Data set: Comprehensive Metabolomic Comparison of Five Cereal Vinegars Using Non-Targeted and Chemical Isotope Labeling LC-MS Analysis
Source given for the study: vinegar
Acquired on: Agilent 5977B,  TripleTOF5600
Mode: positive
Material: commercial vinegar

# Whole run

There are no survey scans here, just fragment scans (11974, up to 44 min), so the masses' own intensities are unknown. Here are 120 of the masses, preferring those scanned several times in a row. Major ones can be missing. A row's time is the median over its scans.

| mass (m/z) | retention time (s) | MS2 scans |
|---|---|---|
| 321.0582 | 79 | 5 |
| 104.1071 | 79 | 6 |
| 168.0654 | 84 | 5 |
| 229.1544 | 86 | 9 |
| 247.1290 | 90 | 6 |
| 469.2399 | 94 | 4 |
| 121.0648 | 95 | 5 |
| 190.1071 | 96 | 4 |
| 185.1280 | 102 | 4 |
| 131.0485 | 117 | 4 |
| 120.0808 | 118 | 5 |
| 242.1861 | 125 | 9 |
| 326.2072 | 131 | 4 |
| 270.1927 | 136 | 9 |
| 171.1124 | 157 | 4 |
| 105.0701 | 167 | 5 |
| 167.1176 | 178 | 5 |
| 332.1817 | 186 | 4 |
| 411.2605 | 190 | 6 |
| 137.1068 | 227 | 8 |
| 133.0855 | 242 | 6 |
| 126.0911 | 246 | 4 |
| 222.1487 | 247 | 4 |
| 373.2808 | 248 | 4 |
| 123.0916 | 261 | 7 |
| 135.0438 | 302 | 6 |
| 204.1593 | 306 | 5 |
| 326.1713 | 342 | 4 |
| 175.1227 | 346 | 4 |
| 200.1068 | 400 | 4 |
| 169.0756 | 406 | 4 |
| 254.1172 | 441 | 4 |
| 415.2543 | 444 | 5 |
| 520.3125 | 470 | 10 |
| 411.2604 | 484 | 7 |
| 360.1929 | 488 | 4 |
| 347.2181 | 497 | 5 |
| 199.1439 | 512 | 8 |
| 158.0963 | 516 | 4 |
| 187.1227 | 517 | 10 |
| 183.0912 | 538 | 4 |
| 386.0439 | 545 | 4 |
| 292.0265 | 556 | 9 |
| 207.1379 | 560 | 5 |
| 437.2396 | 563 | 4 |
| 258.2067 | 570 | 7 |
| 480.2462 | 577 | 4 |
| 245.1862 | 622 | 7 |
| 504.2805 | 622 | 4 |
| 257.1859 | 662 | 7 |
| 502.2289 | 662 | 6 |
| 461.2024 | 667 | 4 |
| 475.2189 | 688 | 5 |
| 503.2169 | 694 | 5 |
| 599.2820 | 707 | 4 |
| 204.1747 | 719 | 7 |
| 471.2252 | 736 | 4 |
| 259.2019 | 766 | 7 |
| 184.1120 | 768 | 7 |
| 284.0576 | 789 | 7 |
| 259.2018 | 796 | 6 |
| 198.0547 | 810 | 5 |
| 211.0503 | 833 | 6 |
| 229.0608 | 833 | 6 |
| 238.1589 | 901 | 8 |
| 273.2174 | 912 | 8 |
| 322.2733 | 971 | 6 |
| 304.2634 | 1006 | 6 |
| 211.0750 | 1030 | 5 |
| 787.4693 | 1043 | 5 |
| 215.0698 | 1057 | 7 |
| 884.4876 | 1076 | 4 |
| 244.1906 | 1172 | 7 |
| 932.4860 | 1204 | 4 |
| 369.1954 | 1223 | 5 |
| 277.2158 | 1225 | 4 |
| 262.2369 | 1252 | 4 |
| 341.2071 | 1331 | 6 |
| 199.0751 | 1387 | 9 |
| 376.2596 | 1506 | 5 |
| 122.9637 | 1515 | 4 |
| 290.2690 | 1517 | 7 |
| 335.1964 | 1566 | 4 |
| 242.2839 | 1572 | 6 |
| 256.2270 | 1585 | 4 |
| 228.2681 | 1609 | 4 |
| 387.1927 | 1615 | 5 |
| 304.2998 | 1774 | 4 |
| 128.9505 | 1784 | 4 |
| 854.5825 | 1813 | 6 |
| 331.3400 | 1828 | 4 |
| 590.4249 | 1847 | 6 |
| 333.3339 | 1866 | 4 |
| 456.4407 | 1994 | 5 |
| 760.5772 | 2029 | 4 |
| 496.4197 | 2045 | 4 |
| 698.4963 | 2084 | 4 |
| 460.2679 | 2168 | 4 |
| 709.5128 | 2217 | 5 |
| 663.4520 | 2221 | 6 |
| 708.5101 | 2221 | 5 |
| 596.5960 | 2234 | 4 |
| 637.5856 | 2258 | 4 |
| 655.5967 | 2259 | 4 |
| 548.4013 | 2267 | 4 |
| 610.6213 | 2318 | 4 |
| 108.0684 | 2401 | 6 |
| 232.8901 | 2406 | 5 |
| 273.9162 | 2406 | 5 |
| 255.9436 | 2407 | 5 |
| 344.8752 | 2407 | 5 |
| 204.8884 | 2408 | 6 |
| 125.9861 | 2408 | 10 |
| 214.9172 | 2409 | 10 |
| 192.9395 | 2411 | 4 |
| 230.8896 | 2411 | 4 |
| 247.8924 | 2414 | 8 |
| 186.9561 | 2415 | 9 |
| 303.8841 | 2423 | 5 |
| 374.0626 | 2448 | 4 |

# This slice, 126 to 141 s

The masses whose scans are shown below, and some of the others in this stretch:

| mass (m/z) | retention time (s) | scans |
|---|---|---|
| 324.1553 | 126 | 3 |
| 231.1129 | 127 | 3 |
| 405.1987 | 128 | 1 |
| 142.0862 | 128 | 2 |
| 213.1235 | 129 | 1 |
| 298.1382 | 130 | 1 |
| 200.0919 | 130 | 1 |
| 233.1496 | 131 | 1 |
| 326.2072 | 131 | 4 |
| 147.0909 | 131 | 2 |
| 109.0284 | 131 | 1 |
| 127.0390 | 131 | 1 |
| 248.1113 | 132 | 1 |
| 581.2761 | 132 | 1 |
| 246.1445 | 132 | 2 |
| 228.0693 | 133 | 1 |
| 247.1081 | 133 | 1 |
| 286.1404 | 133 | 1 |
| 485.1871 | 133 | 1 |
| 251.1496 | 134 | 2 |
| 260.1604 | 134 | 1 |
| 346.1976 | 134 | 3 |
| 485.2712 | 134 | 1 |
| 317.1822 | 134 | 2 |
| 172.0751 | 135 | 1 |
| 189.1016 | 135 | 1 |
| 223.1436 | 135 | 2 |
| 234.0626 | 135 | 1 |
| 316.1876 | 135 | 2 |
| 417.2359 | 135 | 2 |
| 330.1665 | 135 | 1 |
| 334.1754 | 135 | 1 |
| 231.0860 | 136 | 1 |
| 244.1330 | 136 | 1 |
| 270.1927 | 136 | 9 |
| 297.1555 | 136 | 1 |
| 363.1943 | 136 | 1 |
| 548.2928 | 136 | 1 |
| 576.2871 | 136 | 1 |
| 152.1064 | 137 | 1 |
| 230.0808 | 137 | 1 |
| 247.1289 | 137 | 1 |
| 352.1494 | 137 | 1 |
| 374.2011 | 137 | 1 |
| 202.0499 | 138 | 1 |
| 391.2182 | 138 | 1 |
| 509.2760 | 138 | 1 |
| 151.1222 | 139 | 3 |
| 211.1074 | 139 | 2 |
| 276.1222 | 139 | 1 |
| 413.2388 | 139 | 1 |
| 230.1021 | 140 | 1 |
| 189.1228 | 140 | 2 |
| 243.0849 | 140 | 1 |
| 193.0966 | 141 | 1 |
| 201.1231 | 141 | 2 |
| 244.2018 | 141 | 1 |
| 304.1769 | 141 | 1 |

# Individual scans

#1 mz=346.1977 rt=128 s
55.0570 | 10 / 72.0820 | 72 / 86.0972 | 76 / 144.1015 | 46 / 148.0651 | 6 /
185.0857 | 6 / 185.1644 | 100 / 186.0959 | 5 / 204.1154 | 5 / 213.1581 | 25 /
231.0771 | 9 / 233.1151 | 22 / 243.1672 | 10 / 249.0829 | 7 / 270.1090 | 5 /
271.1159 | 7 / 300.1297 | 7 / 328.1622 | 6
Likely formula C15H27N3O6 ([M+H]+, ion C15H28N3O6+). (p = 0.94).
Annotated peaks: 72.0820 = C4H10N+ | 86.0972 = C5H12N+ | 144.1015 = C7H14NO2+ | 185.1644 = C10H21N2O+ loss of C5H7NO5 | 233.1151 = C9H17N2O5+ loss of C6H11NO

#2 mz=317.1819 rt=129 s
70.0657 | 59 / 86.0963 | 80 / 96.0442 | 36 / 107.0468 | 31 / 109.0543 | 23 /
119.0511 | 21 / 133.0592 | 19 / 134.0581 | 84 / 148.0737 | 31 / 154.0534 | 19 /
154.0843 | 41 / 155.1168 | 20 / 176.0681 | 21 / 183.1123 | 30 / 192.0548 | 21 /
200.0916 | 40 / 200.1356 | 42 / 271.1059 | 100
Likely formula C13H24N4O5 ([M+H]+, ion C13H25N4O5+). This scan alone may not settle the call. (p = 0.84).
Annotated peaks: 70.0657 = C4H8N+ | 86.0963 = C5H12N+ | 96.0442 = C5H6NO+ | 154.0534 = C10H6N2+• | 154.0843 = C6H10N4O+• | 183.1123 = C9H15N2O2+ loss of C4H10N2O3 | 200.0916 = C9H14NO4+ loss of C4H11N3O

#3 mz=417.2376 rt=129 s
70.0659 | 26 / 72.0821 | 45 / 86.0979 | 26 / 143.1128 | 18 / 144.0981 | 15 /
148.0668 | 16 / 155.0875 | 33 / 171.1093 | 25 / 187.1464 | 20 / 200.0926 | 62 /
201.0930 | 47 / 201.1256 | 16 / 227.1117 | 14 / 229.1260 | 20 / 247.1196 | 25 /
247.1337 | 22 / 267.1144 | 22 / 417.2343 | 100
By mass alone: 70.0659 C4H8N+.

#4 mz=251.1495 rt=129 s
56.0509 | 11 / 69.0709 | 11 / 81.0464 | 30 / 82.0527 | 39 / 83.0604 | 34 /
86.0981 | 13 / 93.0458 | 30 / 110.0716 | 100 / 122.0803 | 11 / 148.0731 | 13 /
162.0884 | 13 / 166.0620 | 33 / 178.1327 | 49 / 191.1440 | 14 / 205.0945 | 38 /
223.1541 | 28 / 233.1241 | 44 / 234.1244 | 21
Precursor loses NH3 to 234.1244, CO to 223.1541. By mass alone: 83.0604 C4H7N2+, 69.0709 C5H9+.

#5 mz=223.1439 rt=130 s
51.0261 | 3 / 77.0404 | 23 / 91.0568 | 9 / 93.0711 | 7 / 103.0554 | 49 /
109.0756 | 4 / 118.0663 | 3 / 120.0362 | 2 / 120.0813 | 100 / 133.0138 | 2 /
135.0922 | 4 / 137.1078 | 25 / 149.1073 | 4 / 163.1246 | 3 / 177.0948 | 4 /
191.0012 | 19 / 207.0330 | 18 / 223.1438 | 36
The ion is C12H19N2O2+. (p = 0.98).
Annotated peaks: 93.0711 = C7H9+ loss of C5H10N2O2 | 103.0554 = C8H7+ loss of C4H12N2O2 | 109.0756 = C6H9N2+ loss of C6H10O2 | 120.0813 = C8H10N+ loss of C4H9NO2 | 137.1078 = C8H13N2+ loss of C4H6O2 | 223.1438 = precursor

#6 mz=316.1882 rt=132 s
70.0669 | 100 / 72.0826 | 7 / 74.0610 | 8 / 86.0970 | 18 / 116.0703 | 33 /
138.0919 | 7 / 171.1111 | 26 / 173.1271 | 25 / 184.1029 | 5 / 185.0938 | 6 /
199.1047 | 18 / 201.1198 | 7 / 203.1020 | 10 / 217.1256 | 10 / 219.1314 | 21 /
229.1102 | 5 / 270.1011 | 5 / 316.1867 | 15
The ion is C14H26N3O5+. This scan alone may not settle the call. Much of the strong signal is not assigned to this ion.

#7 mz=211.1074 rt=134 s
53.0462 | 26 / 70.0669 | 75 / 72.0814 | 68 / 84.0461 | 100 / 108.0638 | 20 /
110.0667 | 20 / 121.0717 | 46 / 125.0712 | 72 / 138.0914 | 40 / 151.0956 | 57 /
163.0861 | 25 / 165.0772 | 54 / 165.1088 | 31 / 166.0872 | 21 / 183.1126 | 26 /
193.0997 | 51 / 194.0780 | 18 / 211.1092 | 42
Likely formula C10H14N2O3 ([M+H]+, ion C10H15N2O3+).

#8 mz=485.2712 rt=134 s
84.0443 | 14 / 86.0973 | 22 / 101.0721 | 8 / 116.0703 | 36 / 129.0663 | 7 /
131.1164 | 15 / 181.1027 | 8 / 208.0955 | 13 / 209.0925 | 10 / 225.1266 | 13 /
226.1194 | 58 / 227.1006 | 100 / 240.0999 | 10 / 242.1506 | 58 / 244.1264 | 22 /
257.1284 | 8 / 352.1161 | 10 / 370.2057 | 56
Likely formula C21H36N6O7 ([M+H]+, ion C21H37N6O7+). (p = 0.99).
Annotated peaks: 84.0443 = C4H6NO+ | 86.0973 = C5H12N+ | 101.0721 = C4H9N2O+ | 116.0703 = C5H10NO2+ | 129.0663 = C5H9N2O2+ | 181.1027 = C14H13+ | 209.0925 = C10H13N2O3+ | 226.1194 = C10H16N3O3+ | 242.1506 = C11H20N3O3+ | 244.1264 = C5H18N5O6+ | 257.1284 = C15H17N2O2+

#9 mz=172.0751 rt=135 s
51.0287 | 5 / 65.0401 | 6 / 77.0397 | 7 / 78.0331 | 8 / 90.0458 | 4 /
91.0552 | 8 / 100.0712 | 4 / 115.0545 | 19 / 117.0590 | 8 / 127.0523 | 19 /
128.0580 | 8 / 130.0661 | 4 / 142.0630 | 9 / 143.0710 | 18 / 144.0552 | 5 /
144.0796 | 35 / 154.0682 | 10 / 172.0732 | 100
Precursor loses CO to 144.0796, C2H2O to 130.0661. By mass alone: 144.0552 C8H6N3+, 143.0710 C7H11O3+, 130.0661 C9H8N+, 115.0545 C9H7+, 91.0552 C7H7+, 77.0397 C6H5+.

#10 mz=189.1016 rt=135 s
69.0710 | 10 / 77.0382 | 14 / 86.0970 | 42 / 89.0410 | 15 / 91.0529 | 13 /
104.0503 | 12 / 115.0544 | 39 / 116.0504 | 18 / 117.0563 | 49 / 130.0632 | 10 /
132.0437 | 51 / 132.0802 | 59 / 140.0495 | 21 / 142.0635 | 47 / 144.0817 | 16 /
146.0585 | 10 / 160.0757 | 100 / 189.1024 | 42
Tentatively spiro[1H-indole-3,3'-pyrrolidine]-2-one, O=C1Nc2ccccc2C12CCNC2 or a related isomer (C11H12N2O, [M+H]+). (p = 0.50).
Chance of each structure for C11H12N2O [M+H]+: spiro[1H-indole-3,3'-pyrrolidine]-2-one, O=C1Nc2ccccc2C12CCNC2: 0.16 | not listed: 0.84
Annotated peaks: 69.0710 = C5H9+ loss of C6H4N2O | 77.0382 = C6H5+ loss of C5H8N2O | 104.0503 = C7H6N+ loss of C4H7NO | 115.0544 = C9H7+ loss of C2H6N2O | 116.0504 = C8H6N+ loss of C3H7NO | 132.0437 = C8H6NO+ loss of C3H7N | 132.0802 = C9H10N+ loss of C2H3NO | 140.0495 = C10H6N+ | 144.0817 = C10H10N+ loss of CH3NO | 160.0757 = C10H10NO+ loss of CH3N | 189.1024 = precursor

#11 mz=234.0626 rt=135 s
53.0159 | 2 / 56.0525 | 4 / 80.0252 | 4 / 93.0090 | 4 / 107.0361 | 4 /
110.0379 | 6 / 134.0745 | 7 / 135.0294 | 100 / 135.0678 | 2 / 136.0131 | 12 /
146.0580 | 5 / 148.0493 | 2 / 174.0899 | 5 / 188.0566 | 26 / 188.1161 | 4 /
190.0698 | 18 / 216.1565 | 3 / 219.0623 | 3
Best ion formula, uncertain: C9H8N5O3+. (p = 0.69).
Annotated peaks: 93.0090 = C4HN2O+ loss of C5H7N3O2 | 135.0294 = C5H3N4O+ loss of C4H5NO2 | 188.0566 = C8H6N5O+ loss of CH2O2

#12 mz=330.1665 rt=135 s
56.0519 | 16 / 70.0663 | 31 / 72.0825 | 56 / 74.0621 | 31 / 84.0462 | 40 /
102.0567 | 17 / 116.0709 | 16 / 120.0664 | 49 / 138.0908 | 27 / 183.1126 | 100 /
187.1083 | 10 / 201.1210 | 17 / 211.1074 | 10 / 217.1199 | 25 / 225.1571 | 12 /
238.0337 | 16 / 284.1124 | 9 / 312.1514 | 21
The ion is C14H24N3O6+. (p = 1.00).
Annotated peaks: 70.0663 = C4H8N+ | 116.0709 = C5H10NO2+ | 120.0664 = C4H10NO3+ | 138.0908 = C8H12NO+ loss of C6H12N2O5 | 183.1126 = C9H15N2O2+ loss of C5H9NO4 | 187.1083 = C8H15N2O3+ loss of C6H9NO3 | 211.1074 = C10H15N2O3+ loss of C4H9NO3 | 217.1199 = C9H17N2O4+ loss of C5H7NO2 | 284.1124 = C13H18NO6+ loss of CH6N2

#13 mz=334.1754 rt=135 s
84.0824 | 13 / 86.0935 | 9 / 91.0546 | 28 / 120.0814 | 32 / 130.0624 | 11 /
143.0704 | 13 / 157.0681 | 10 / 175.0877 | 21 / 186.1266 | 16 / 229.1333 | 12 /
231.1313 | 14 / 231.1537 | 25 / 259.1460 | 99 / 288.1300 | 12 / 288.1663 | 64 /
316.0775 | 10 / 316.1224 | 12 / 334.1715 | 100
By mass alone: 120.0814 C8H10N+, 91.0546 C7H7+.

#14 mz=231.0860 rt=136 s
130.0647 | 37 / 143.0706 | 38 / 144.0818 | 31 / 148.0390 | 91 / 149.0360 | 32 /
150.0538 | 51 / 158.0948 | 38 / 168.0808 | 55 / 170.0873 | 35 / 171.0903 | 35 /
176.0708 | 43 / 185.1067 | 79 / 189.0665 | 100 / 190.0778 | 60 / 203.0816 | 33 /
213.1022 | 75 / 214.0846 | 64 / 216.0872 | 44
By mass alone: 130.0647 C9H8N+.

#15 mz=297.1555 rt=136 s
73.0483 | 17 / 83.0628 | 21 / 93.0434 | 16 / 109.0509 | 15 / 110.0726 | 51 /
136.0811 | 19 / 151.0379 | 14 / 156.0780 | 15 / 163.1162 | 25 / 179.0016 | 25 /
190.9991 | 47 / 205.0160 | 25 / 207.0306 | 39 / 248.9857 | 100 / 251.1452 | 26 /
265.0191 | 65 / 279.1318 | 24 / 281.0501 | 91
No annotation.

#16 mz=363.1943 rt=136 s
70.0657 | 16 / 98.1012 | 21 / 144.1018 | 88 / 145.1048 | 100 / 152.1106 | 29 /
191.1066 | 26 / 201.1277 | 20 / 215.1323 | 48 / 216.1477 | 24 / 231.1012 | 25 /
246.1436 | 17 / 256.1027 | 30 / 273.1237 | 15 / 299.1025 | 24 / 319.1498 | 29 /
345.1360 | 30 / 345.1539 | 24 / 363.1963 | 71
By mass alone: 70.0657 C4H8N+.

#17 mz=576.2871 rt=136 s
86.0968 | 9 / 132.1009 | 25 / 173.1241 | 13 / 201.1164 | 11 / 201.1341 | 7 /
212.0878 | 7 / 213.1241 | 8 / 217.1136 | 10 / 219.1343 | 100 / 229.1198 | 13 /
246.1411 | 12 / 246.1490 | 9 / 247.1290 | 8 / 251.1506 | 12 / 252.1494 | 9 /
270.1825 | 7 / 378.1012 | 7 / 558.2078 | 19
Best ion formula, uncertain: C24H42N5O11+. (p = 0.54).
Annotated peaks: 86.0968 = C5H12N+ | 201.1164 = C13H15NO+• | 201.1341 = C8H17N4O2+ | 212.0878 = C5H14N3O6+ | 213.1241 = C10H17N2O3+ | 219.1343 = C9H19N2O4+ | 229.1198 = C10H17N2O4+ | 246.1411 = C19H18+• | 246.1490 = C15H20NO2+ | 247.1290 = C10H19N2O5+ | 252.1494 = C16H18N3+ | 270.1825 = C13H24N3O3+ | 378.1012 = C14H20NO11+ loss of C10H22N4

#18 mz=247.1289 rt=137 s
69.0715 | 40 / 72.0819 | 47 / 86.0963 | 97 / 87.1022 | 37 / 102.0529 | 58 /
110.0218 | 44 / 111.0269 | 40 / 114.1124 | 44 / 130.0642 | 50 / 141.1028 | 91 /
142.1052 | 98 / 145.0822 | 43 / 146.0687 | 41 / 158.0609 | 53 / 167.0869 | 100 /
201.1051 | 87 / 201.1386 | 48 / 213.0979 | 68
By mass alone: 86.0963 C5H12N+, 72.0819 C4H10N+.

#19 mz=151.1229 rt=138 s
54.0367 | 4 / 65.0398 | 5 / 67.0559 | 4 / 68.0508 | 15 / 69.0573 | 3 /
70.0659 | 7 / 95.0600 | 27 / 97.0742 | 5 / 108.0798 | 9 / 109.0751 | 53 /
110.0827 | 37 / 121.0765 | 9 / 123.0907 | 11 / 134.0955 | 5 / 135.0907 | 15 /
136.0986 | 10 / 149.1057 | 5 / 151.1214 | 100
Precursor loses C4H8 to 95.0600. By mass alone: 95.0600 C5H7N2+, 70.0659 C4H8N+, 65.0398 C5H5+.

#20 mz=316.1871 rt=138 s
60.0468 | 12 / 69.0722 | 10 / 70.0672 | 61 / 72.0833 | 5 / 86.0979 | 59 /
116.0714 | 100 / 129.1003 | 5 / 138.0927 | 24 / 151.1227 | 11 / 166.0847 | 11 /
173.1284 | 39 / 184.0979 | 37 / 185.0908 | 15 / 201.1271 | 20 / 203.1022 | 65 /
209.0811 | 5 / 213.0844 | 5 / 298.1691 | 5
Likely formula C14H25N3O5 ([M+H]+, ion C14H26N3O5+). (p = 0.95). Class: Polypeptides.
Annotated peaks: 116.0714 = C5H10NO2+ | 151.1227 = C9H15N2+ loss of C5H11NO5 | 173.1284 = C8H17N2O2+ loss of C6H9NO3 | 184.0979 = C9H14NO3+ loss of C5H12N2O2 | 201.1271 = C12H15N3+• | 203.1022 = C8H15N2O4+ loss of C6H11NO | 209.0811 = C11H13O4+

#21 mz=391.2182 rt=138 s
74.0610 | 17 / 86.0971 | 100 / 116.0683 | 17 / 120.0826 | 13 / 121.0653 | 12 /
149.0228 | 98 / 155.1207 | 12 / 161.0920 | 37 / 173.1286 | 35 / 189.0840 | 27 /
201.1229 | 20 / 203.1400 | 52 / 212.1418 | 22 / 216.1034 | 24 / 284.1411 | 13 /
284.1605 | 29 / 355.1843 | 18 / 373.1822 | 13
Likely formula C16H30N4O7 ([M+H]+, ion C16H31N4O7+). (p = 0.79).
Annotated peaks: 74.0610 = C3H8NO+ | 86.0971 = C5H12N+ | 121.0653 = C8H9O+ | 149.0228 = C8H5O3+ | 161.0920 = C6H13N2O3+ | 173.1286 = C8H17N2O2+ | 201.1229 = C9H17N2O3+ loss of C7H14N2O4 | 203.1400 = C9H19N2O3+ loss of C7H12N2O4 | 216.1034 = C13H14NO2+ | 284.1605 = C13H22N3O4+ loss of C3H9NO3

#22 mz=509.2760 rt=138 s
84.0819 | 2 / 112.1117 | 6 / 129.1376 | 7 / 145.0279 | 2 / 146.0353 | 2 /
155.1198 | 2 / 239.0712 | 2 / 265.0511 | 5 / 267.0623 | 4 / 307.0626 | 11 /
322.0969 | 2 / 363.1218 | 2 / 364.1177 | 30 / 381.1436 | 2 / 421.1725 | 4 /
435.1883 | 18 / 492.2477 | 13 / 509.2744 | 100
Likely formula C28H36N4O5 ([M+H]+, ion C28H37N4O5+). (p = 0.94).
Annotated peaks: 84.0819 = C5H10N+ | 112.1117 = C7H14N+ | 145.0279 = C9H5O2+ | 146.0353 = C7H4N3O+ | 239.0712 = C15H11O3+ | 307.0626 = C18H11O5+ | 364.1177 = C21H18NO5+ loss of C7H19N3 | 381.1436 = C21H21N2O5+ loss of C7H16N2 | 492.2477 = C28H34N3O5+ loss of NH3 | 509.2744 = precursor

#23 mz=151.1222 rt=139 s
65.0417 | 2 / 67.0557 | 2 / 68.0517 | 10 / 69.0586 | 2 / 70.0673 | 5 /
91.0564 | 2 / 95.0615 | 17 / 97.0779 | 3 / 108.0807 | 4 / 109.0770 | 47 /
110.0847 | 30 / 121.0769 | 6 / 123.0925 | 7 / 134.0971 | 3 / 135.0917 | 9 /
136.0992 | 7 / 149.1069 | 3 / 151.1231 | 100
The ion is C9H15N2+. (p = 0.99).
Annotated peaks: 95.0615 = C5H7N2+ loss of C4H8 | 108.0807 = C7H10N+ loss of C2H5N | 109.0770 = C6H9N2+ loss of C3H6 | 121.0769 = C7H9N2+ loss of C2H6 | 123.0925 = C7H11N2+ loss of C2H4 | 134.0971 = C9H12N+ loss of NH3 | 135.0917 = C8H11N2+ loss of CH4 | 136.0992 = C8H12N2+• | 151.1231 = precursor

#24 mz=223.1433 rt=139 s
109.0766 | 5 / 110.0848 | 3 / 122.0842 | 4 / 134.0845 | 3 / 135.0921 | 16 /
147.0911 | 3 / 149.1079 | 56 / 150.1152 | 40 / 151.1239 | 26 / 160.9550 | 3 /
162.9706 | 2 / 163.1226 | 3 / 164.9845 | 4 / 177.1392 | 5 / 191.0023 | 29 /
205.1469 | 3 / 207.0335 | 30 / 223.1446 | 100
The ion is C12H19N2O2+. (p = 1.00).
Annotated peaks: 109.0766 = C6H9N2+ loss of C6H10O2 | 135.0921 = C8H11N2+ loss of C4H8O2 | 147.0911 = C9H11N2+ loss of C3H8O2 | 149.1079 = C9H13N2+ loss of C3H6O2 | 150.1152 = C9H14N2+• | 151.1239 = C9H15N2+ loss of C3H4O2 | 163.1226 = C10H15N2+ loss of C2H4O2 | 177.1392 = C11H17N2+ loss of CH2O2 | 223.1446 = precursor

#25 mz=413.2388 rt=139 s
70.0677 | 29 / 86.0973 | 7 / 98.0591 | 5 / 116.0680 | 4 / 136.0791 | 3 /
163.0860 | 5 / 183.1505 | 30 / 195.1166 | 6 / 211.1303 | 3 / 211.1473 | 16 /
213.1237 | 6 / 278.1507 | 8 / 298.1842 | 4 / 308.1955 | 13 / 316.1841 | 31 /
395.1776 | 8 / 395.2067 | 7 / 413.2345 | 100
By mass alone: 86.0973 C5H12N+.

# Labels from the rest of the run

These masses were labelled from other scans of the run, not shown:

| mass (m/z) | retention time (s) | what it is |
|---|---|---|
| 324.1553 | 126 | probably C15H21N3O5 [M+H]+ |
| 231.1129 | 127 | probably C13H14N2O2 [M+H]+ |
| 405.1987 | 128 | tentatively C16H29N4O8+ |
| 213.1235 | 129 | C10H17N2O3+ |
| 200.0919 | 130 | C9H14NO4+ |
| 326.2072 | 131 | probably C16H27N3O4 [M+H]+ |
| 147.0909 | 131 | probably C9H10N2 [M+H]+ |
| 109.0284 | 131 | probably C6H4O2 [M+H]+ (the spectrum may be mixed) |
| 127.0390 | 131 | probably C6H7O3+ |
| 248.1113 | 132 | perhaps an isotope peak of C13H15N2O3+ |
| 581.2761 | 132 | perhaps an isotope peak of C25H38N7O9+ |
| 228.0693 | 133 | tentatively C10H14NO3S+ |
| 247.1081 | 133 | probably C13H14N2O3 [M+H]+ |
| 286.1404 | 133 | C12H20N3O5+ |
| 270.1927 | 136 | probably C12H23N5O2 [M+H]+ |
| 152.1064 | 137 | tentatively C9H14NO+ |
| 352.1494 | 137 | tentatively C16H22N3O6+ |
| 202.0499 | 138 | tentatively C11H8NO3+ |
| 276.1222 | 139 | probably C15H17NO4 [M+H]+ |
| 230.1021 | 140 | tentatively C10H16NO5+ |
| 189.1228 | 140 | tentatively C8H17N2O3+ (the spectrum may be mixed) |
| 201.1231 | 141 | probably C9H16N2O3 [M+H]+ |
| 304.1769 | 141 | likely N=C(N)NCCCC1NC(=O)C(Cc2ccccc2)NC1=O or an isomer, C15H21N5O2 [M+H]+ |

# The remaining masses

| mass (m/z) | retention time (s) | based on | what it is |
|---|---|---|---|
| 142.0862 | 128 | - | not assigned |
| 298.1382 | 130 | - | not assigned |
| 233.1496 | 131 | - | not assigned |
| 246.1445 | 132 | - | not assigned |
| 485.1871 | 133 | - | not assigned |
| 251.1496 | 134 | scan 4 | not assigned |
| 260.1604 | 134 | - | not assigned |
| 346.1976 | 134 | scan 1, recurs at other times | probably C15H27N3O6 [M+H]+ (perhaps background, or a peak's tail) |
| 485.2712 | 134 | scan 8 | probably C21H36N6O7 [M+H]+ |
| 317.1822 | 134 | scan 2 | probably C13H24N4O5 [M+H]+ |
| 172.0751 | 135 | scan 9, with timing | probably [M+H-NH3]+ of the molecule that gives 189.1016 (tentatively spiro[1H-indole-3,3'-pyrrolidine]-2-one or an isomer) |
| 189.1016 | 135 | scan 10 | tentatively spiro[1H-indole-3,3'-pyrrolidine]-2-one or an isomer, C11H12N2O [M+H]+ |
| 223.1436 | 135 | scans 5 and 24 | C12H19N2O2+ |
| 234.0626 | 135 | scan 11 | tentatively C9H8N5O3+ |
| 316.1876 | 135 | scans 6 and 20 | probably C14H25N3O5 [M+H]+ |
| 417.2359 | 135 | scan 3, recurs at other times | not assigned (perhaps background, or a peak's tail) |
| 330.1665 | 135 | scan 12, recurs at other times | C14H24N3O6+ (perhaps background, or a peak's tail) |
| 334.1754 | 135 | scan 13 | not assigned |
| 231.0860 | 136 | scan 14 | not assigned |
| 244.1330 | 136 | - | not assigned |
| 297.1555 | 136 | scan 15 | not assigned |
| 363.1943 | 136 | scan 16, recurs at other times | not assigned (perhaps background, or a peak's tail) |
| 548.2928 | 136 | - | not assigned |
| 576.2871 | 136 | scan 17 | tentatively C24H42N5O11+ |
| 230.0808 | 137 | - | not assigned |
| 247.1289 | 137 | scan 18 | not assigned |
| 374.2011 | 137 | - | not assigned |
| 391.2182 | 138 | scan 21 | probably C16H30N4O7 [M+H]+ |
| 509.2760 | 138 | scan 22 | probably C28H36N4O5 [M+H]+ |
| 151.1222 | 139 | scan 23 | C9H15N2+ |
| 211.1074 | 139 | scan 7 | probably C10H14N2O3 [M+H]+ |
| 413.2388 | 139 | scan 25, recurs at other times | not assigned (perhaps background, or a peak's tail) |
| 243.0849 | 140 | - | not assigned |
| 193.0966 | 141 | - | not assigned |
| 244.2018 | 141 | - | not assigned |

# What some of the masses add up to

- At 135 s, 2 masses probably come from one molecule, tentatively spiro[1H-indole-3,3'-pyrrolidine]-2-one or an isomer (C11H12N2O): 189.1016 [M+H]+ and 172.0751 [M+H-NH3]+.